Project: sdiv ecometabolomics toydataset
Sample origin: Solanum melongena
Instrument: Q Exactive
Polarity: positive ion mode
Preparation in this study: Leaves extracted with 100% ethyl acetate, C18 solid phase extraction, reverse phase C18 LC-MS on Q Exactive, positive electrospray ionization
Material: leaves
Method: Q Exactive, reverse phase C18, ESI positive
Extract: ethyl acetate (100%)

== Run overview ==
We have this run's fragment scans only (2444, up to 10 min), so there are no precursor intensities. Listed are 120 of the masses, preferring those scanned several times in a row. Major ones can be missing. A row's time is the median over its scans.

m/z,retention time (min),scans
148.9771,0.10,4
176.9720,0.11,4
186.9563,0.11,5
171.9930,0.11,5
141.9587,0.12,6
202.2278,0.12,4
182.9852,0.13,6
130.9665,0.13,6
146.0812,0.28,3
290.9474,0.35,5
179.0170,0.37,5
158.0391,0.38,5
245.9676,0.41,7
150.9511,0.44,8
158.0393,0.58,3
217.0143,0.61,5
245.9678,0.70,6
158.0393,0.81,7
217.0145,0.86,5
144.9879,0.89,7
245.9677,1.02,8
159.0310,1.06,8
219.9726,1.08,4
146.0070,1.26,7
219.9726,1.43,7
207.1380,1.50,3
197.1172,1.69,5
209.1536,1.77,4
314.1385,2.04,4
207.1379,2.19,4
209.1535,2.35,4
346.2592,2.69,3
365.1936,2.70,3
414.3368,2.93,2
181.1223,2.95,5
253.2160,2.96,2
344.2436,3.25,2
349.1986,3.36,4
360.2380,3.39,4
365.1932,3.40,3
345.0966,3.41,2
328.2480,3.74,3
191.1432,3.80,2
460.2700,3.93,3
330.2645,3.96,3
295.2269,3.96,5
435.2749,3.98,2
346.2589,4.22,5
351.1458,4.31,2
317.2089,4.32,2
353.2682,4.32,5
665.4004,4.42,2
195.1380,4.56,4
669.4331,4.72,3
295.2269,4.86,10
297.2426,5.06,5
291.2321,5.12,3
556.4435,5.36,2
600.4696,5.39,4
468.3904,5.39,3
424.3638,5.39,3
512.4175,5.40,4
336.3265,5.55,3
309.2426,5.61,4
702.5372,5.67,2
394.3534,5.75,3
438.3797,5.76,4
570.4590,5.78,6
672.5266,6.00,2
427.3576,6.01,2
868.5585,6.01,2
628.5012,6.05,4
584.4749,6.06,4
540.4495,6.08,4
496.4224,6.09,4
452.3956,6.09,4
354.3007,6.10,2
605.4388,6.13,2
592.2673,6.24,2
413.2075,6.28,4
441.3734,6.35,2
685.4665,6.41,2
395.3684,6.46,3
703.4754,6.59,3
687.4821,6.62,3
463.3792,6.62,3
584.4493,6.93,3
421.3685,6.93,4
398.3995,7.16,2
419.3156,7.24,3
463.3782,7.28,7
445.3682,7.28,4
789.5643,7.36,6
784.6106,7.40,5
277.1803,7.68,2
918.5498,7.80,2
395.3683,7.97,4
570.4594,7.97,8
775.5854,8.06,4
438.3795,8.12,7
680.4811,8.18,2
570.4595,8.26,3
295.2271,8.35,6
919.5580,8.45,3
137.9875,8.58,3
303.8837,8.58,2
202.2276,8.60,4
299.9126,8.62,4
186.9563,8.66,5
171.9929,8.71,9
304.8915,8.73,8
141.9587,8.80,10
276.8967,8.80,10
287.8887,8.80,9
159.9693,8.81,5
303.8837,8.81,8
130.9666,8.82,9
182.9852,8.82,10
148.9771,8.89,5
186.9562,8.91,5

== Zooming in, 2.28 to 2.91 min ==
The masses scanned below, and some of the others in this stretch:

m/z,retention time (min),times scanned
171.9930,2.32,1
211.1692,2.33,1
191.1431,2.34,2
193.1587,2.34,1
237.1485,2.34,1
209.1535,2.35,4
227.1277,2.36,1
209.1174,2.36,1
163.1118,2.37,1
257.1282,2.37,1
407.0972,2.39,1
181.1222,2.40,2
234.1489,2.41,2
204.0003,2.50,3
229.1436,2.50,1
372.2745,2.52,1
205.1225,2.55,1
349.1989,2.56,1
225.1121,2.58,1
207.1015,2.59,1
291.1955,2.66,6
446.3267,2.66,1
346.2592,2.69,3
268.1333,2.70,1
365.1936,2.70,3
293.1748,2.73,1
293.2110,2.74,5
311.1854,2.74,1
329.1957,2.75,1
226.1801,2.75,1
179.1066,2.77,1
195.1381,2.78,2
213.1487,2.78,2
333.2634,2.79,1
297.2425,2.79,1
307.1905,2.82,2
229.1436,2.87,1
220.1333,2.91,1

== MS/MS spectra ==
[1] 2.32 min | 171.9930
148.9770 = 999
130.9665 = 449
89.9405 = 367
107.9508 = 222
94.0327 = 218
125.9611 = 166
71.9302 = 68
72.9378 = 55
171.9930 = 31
Reads as inorganic or metal-containing ion.

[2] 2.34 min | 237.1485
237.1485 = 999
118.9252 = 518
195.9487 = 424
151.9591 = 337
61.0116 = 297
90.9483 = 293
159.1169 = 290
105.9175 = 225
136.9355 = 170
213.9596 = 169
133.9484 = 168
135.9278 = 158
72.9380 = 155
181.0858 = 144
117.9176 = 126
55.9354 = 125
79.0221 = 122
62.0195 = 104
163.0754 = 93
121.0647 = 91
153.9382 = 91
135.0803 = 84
Likely formula C14H20O3 ([M+H]+, ion C14H21O3+). Some main peaks are unassigned, so the spectrum may be mixed.

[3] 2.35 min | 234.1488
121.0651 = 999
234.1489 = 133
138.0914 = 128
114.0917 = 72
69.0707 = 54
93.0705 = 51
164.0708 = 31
The ion is C14H20NO2+. Likely class: Phenols.
Peaks: 234.1489 precursor | 138.0914 C8H12NO+ (loss of C6H8O) | 121.0651 C8H9O+ | 114.0917 C6H12NO+ | 93.0705 C7H9+ | 69.0707 C5H9+

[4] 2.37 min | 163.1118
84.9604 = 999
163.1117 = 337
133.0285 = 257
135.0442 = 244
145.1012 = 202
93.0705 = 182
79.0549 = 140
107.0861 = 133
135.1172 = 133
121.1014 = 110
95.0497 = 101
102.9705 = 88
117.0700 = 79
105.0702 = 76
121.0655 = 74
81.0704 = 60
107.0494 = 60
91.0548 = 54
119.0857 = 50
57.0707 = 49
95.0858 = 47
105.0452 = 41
The ion is C11H15O+.

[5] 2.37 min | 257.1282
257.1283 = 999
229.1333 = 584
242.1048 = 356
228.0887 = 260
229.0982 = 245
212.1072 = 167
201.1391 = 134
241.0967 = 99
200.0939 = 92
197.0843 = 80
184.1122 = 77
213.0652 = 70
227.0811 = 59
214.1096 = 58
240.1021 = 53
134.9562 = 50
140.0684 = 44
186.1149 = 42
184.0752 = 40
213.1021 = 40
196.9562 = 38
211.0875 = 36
The ion is C15H17N2O2+.

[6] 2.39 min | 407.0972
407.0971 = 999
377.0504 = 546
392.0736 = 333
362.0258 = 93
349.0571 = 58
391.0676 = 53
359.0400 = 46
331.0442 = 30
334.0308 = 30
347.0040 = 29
Likely formula C19H18O10 ([M+H]+, ion C19H19O10+).
Peaks: 407.0971 precursor | 392.0736 C18H16O10+• | 391.0676 C18H15O10+ (loss of CH4) | 377.0504 C17H13O10+ (loss of C2H6) | 359.0400 C17H11O9+ | 349.0571 C16H13O9+ (loss of C3H6O)

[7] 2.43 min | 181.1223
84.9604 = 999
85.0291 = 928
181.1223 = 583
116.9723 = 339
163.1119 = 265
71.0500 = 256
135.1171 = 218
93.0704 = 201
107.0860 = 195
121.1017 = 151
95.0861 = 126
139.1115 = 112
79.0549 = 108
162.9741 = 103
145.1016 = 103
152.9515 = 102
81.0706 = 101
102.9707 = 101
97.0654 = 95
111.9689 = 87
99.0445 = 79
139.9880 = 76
Likely formula C11H16O2 ([M+H]+, ion C11H17O2+). This scan alone may not settle the call.
Candidates for C11H16O2 [M+H]+, with the chance of each: 2-methyl-1-oxaspiro[5.5]undec-2-en-4-one, CC1=CC(=O)CC2(CCCCC2)O1 (10%) | none of these (90%)
Peaks: 181.1223 precursor | 163.1119 C11H15O+ (loss of H2O) | 145.1016 C11H13+ (loss of 2 H2O) | 139.1115 C9H15O+ (loss of C2H2O) | 135.1171 C10H15+ (loss of CH2O2) | 121.1017 C9H13+ (loss of C2H4O2) | 107.0860 C8H11+ (loss of C3H6O2) | 99.0445 C5H7O2+ (loss of C6H10) | 97.0654 C6H9O+ (loss of C5H8O) | 95.0861 C7H11+ (loss of C4H6O2) | 93.0704 C7H9+ (loss of C4H8O2) | 85.0291 C4H5O2+ (loss of C7H12) | 81.0706 C6H9+ | 79.0549 C6H7+ | 71.0500 C4H7O+

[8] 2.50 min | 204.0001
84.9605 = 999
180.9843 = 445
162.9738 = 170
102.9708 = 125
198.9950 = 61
Reads as inorganic or metal-containing ion.

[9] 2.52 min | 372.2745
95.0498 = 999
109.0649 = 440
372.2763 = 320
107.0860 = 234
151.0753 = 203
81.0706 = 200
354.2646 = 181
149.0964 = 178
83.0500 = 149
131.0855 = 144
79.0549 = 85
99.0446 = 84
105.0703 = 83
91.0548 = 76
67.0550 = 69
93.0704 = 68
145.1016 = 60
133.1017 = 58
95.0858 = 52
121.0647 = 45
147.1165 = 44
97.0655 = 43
The ion is C20H38NO5+.
Peaks: 372.2763 precursor | 354.2646 C20H36NO4+ (loss of H2O) | 151.0753 C9H11O2+ | 149.0964 C10H13O+ | 147.1165 C11H15+ | 145.1016 C11H13+ | 133.1017 C10H13+ | 131.0855 C10H11+ | 121.0647 C8H9O+ | 109.0649 C7H9O+ | 107.0860 C8H11+ | 105.0703 C8H9+ | 99.0446 C5H7O2+ | 97.0655 C6H9O+ | 95.0858 C7H11+ | 95.0498 C6H7O+ | 93.0704 C7H9+ | 91.0548 C7H7+ | 83.0500 C5H7O+ | 81.0706 C6H9+ | 79.0549 C6H7+ | 67.0550 C5H7+

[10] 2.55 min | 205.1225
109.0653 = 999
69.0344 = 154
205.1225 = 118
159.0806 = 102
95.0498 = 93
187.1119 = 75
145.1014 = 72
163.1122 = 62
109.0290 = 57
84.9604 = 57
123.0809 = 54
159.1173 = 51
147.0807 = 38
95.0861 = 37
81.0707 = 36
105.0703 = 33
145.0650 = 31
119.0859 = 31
The ion is C13H17O2+.
Peaks: 205.1225 precursor | 187.1119 C13H15O+ (loss of H2O) | 163.1122 C11H15O+ (loss of C2H2O) | 159.1173 C12H15+ (loss of CH2O2) | 159.0806 C11H11O+ (loss of C2H6O) | 145.1014 C11H13+ (loss of C2H4O2) | 123.0809 C8H11O+ (loss of C5H6O) | 109.0653 C7H9O+ (loss of C6H8O) | 109.0290 C6H5O2+ (loss of C7H12) | 95.0498 C6H7O+ | 69.0344 C4H5O+

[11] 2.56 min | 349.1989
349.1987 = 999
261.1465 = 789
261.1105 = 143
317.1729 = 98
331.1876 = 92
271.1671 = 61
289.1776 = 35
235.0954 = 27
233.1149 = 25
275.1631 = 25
Likely formula C18H30O5 ([M+Na]+, ion C18H30NaO5+).
Peaks: 349.1987 precursor | 317.1729 C17H26NaO4+ (loss of CH4O) | 289.1776 C16H26NaO3+ (loss of C2H4O2) | 271.1671 C16H24NaO2+ (loss of C2H6O3) | 261.1465 C14H22NaO3+ (loss of C4H8O2) | 261.1105 C13H18NaO4+ (loss of C5H12O)

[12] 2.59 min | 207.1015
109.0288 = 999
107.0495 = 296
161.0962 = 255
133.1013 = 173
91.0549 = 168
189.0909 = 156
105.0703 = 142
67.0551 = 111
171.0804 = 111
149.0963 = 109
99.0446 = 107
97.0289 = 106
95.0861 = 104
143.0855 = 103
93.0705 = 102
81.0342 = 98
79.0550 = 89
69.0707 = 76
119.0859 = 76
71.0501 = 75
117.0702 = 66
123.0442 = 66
The ion is C12H15O3+.
Peaks: 189.0909 C12H13O2+ (loss of H2O) | 171.0804 C12H11O+ (loss of 2 H2O) | 161.0962 C11H13O+ (loss of CH2O2) | 149.0963 C10H13O+ (loss of C2H2O2) | 143.0855 C11H11+ (loss of CH2O2 + H2O) | 133.1013 C10H13+ (loss of C2H2O3) | 123.0442 C7H7O2+ (loss of C5H8O) | 119.0859 C9H11+ (loss of C3H4O3) | 117.0702 C9H9+ (loss of C3H6O3) | 109.0288 C6H5O2+ (loss of C6H10O) | 107.0495 C7H7O+ | 105.0703 C8H9+ | 99.0446 C5H7O2+ | 97.0289 C5H5O2+ | 95.0861 C7H11+ | 93.0705 C7H9+ | 91.0549 C7H7+ | 81.0342 C5H5O+ | 79.0550 C6H7+ | 71.0501 C4H7O+ | 69.0707 C5H9+ | 67.0551 C5H7+

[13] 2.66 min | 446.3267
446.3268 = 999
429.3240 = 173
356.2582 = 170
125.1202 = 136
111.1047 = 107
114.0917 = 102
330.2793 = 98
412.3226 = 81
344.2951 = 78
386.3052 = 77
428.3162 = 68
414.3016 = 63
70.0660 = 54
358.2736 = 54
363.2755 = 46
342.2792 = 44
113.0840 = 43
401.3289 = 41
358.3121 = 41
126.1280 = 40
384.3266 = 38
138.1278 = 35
The ion is C27H44NO4+. Likely class: Steroids and steroid derivatives.
Peaks: 446.3268 precursor | 429.3240 C27H43NO3+• | 428.3162 C27H42NO3+ (loss of H2O) | 414.3016 C26H40NO3+ (loss of CH4O) | 401.3289 C26H43NO2+• | 386.3052 C25H40NO2+ (loss of C2H4O2) | 384.3266 C26H42NO+ (loss of CH2O3) | 358.3121 C24H40NO+ (loss of C3H4O3) | 356.2582 C23H34NO2+ (loss of C4H10O2) | 344.2951 C23H38NO+ | 342.2792 C23H36NO+ | 330.2793 C22H36NO+ | 138.1278 C9H16N+ | 126.1280 C8H16N+ | 114.0917 C6H12NO+ | 70.0660 C4H8N+

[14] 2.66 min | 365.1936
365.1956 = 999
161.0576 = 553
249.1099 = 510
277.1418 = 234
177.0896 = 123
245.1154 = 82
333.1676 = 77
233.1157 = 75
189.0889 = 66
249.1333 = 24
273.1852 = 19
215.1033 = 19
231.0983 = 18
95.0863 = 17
Likely formula C18H30O6 ([M+Na]+, ion C18H30NaO6+). This scan alone may not settle the call.
Peaks: 365.1956 precursor | 333.1676 C17H26NaO5+ (loss of CH4O) | 277.1418 C14H22NaO4+ (loss of C4H8O2) | 249.1333 C11H21O6+ | 249.1099 C12H18NaO4+ | 245.1154 C13H18NaO3+ | 233.1157 C12H18NaO3+ | 189.0889 C10H14NaO2+ | 177.0896 C9H14NaO2+ | 161.0576 C8H10NaO2+

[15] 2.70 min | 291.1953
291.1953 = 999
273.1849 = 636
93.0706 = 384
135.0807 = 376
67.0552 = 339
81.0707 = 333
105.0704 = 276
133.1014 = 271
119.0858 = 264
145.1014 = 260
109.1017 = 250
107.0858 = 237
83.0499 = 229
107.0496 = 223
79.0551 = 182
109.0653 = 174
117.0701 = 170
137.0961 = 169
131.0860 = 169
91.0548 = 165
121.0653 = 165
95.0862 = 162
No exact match. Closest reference: Prostaglandin A1, CCCCCC(O)C=CC1C=CC(=O)C1CCCCCCC(=O)O ([M+H-H2O]+ 319.2268), shifted by -28.0313 (-C2H4). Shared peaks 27, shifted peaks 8. Ion formula C18H27O3+. Treat the relationship as a lead only.
Peaks: 291.1953 precursor | 273.1849 C18H25O2+ (loss of H2O) | 145.1014 C11H13+ | 135.0807 C9H11O+ | 133.1014 C10H13+ | 131.0860 C10H11+ | 121.0653 C8H9O+ | 119.0858 C9H11+ | 117.0701 C9H9+ | 109.1017 C8H13+ | 109.0653 C7H9O+ | 107.0858 C8H11+ | 107.0496 C7H7O+ | 105.0704 C8H9+ | 95.0862 C7H11+ | 93.0706 C7H9+ | 91.0548 C7H7+ | 81.0707 C6H9+ | 79.0551 C6H7+ | 67.0552 C5H7+

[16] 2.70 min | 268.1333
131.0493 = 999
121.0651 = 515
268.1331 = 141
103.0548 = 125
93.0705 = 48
The ion is C17H18NO2+. Likely class: Cinnamic acids and derivatives.
Peaks: 268.1331 precursor | 131.0493 C9H7O+ | 121.0651 C8H9O+ | 103.0548 C8H7+ | 93.0705 C7H9+

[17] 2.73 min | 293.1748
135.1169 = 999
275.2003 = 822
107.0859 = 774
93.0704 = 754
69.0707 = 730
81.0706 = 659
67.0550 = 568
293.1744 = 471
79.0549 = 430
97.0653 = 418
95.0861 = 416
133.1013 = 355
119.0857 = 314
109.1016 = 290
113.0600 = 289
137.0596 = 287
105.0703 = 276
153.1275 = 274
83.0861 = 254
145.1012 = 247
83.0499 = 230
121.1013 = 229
The ion is C17H25O4+.
Peaks: 293.1744 precursor | 153.1275 C10H17O+ | 145.1012 C11H13+ | 137.0596 C8H9O2+ | 135.1169 C10H15+ | 133.1013 C10H13+ | 121.1013 C9H13+ | 119.0857 C9H11+ | 113.0600 C6H9O2+ | 109.1016 C8H13+ | 107.0859 C8H11+ | 105.0703 C8H9+ | 97.0653 C6H9O+ | 95.0861 C7H11+ | 93.0704 C7H9+ | 83.0861 C6H11+ | 83.0499 C5H7O+ | 81.0706 C6H9+ | 79.0549 C6H7+ | 69.0707 C5H9+ | 67.0550 C5H7+

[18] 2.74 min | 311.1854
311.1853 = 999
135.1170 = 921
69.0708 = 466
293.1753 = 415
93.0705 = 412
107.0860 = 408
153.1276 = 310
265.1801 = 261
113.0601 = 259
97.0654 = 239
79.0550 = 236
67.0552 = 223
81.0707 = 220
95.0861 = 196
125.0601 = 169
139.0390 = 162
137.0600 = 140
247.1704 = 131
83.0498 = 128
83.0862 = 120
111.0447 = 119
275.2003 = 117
The ion is C17H27O5+.
Peaks: 311.1853 precursor | 293.1753 C17H25O4+ (loss of H2O) | 265.1801 C16H25O3+ (loss of CH2O2) | 247.1704 C16H23O2+ (loss of CH2O2 + H2O) | 153.1276 C10H17O+ | 139.0390 C7H7O3+ | 137.0600 C8H9O2+ | 135.1170 C10H15+ | 125.0601 C7H9O2+ | 113.0601 C6H9O2+ | 111.0447 C6H7O2+ | 107.0860 C8H11+ | 97.0654 C6H9O+ | 95.0861 C7H11+ | 93.0705 C7H9+ | 83.0862 C6H11+ | 83.0498 C5H7O+ | 81.0707 C6H9+ | 79.0550 C6H7+ | 69.0708 C5H9+ | 67.0552 C5H7+

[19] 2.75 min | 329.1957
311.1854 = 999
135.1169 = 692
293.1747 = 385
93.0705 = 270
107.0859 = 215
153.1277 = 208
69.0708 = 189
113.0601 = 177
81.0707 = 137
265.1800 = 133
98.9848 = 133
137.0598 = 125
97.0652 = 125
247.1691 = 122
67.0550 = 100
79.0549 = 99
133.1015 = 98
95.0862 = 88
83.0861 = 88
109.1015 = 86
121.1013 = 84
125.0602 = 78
The ion is C17H29O6+.
Peaks: 311.1854 C17H27O5+ (loss of H2O) | 293.1747 C17H25O4+ (loss of 2 H2O) | 265.1800 C16H25O3+ (loss of CH2O2 + H2O) | 153.1277 C10H17O+ | 137.0598 C8H9O2+ | 135.1169 C10H15+ | 133.1015 C10H13+ | 125.0602 C7H9O2+ | 121.1013 C9H13+ | 113.0601 C6H9O2+ | 109.1015 C8H13+ | 107.0859 C8H11+ | 97.0652 C6H9O+ | 95.0862 C7H11+ | 93.0705 C7H9+ | 83.0861 C6H11+ | 81.0707 C6H9+ | 79.0549 C6H7+ | 69.0708 C5H9+ | 67.0550 C5H7+

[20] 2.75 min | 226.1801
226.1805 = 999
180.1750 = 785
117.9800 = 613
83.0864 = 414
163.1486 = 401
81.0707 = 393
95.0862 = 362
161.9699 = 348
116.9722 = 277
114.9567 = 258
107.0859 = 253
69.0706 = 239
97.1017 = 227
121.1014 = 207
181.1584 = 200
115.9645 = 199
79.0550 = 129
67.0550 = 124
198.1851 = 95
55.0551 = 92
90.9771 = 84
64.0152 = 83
The ion is C13H24NO2+.
Peaks: 226.1805 precursor | 198.1851 C12H24NO+ (loss of CO) | 181.1584 C12H21O+ (loss of CH3NO) | 180.1750 C12H22N+ (loss of CH2O2) | 163.1486 C12H19+ (loss of CH5NO2) | 121.1014 C9H13+ | 107.0859 C8H11+ | 97.1017 C7H13+ | 95.0862 C7H11+ | 83.0864 C6H11+ | 81.0707 C6H9+ | 79.0550 C6H7+ | 69.0706 C5H9+ | 67.0550 C5H7+ | 55.0551 C4H7+

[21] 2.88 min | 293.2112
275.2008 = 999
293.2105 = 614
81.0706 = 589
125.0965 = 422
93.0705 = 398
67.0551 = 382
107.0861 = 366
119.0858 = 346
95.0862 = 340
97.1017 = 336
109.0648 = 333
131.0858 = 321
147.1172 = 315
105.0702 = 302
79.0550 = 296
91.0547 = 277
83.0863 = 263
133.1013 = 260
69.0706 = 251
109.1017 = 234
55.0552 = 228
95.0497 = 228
The ion is C18H29O3+.
Peaks: 293.2105 precursor | 275.2008 C18H27O2+ (loss of H2O) | 147.1172 C11H15+ | 133.1013 C10H13+ | 131.0858 C10H11+ | 125.0965 C8H13O+ | 119.0858 C9H11+ | 109.1017 C8H13+ | 109.0648 C7H9O+ | 107.0861 C8H11+ | 105.0702 C8H9+ | 97.1017 C7H13+ | 95.0862 C7H11+ | 95.0497 C6H7O+ | 93.0705 C7H9+ | 91.0547 C7H7+ | 83.0863 C6H11+ | 81.0706 C6H9+ | 79.0550 C6H7+ | 69.0706 C5H9+ | 67.0551 C5H7+ | 55.0552 C4H7+

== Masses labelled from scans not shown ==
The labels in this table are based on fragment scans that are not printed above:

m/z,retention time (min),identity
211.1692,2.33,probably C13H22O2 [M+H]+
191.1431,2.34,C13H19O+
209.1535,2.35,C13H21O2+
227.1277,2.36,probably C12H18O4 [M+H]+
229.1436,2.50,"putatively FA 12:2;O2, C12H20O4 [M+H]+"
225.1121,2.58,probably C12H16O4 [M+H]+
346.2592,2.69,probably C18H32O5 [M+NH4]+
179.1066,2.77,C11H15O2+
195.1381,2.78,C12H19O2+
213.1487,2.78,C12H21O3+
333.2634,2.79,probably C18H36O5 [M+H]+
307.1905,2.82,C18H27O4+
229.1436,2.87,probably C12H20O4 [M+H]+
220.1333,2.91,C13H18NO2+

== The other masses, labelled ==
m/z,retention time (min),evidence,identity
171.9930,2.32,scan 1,probably an inorganic or metal-containing ion
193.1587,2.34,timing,probably [M+H-H2O]+ of the molecule that gives 211.1692 (C13H22O2)
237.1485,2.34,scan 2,probably C14H20O3 [M+H]+ (the spectrum may be mixed)
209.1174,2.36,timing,probably [M+H-H2O]+ of the molecule that gives 227.1277 (C12H18O4)
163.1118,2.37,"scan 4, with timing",probably [M+H-H2O]+ of the molecule that gives 181.1222 (C11H16O2)
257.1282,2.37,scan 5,probably C15H17N2O2+
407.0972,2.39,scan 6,probably C19H18O10 [M+H]+
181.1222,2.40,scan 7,probably C11H16O2 [M+H]+
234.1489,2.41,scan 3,C14H20NO2+
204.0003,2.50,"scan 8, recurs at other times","probably an inorganic or metal-containing ion (perhaps background, or a peak's tail)"
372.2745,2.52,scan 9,C20H38NO5+
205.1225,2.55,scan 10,C13H17O2+
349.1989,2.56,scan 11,probably C18H30O5 [M+Na]+
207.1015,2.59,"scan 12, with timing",probably [M+H-H2O]+ of the molecule that gives 225.1121 (C12H16O4)
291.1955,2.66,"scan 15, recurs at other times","C18H27O3+ (perhaps background, or a peak's tail)"
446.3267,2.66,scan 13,C27H44NO4+
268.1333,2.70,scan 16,C17H18NO2+
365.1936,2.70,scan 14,probably C18H30O6 [M+Na]+
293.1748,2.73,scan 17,C17H25O4+
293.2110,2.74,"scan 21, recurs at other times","C18H29O3+ (perhaps background, or a peak's tail)"
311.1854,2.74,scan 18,C17H27O5+
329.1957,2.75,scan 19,C17H29O6+
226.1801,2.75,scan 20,C13H24NO2+
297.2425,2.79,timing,probably [M+H-2H2O]+ of the molecule that gives 333.2634 (C18H36O5)

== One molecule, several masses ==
- At 2.33 min, 2 masses probably come from one molecule, C13H22O2: 211.1692 [M+H]+ and 193.1587 [M+H-H2O]+.
- At 2.36 min, 2 masses probably come from one molecule, C12H18O4: 227.1277 [M+H]+ and 209.1174 [M+H-H2O]+.
- At 2.40 min, 2 masses probably come from one molecule, C11H16O2: 181.1222 [M+H]+ and 163.1118 [M+H-H2O]+.
- At 2.58 min, 2 masses probably come from one molecule, C12H16O4: 225.1121 [M+H]+ and 207.1015 [M+H-H2O]+.
- At 2.79 min, 2 masses probably come from one molecule, C18H36O5: 333.2634 [M+H]+ and 297.2425 [M+H-2H2O]+.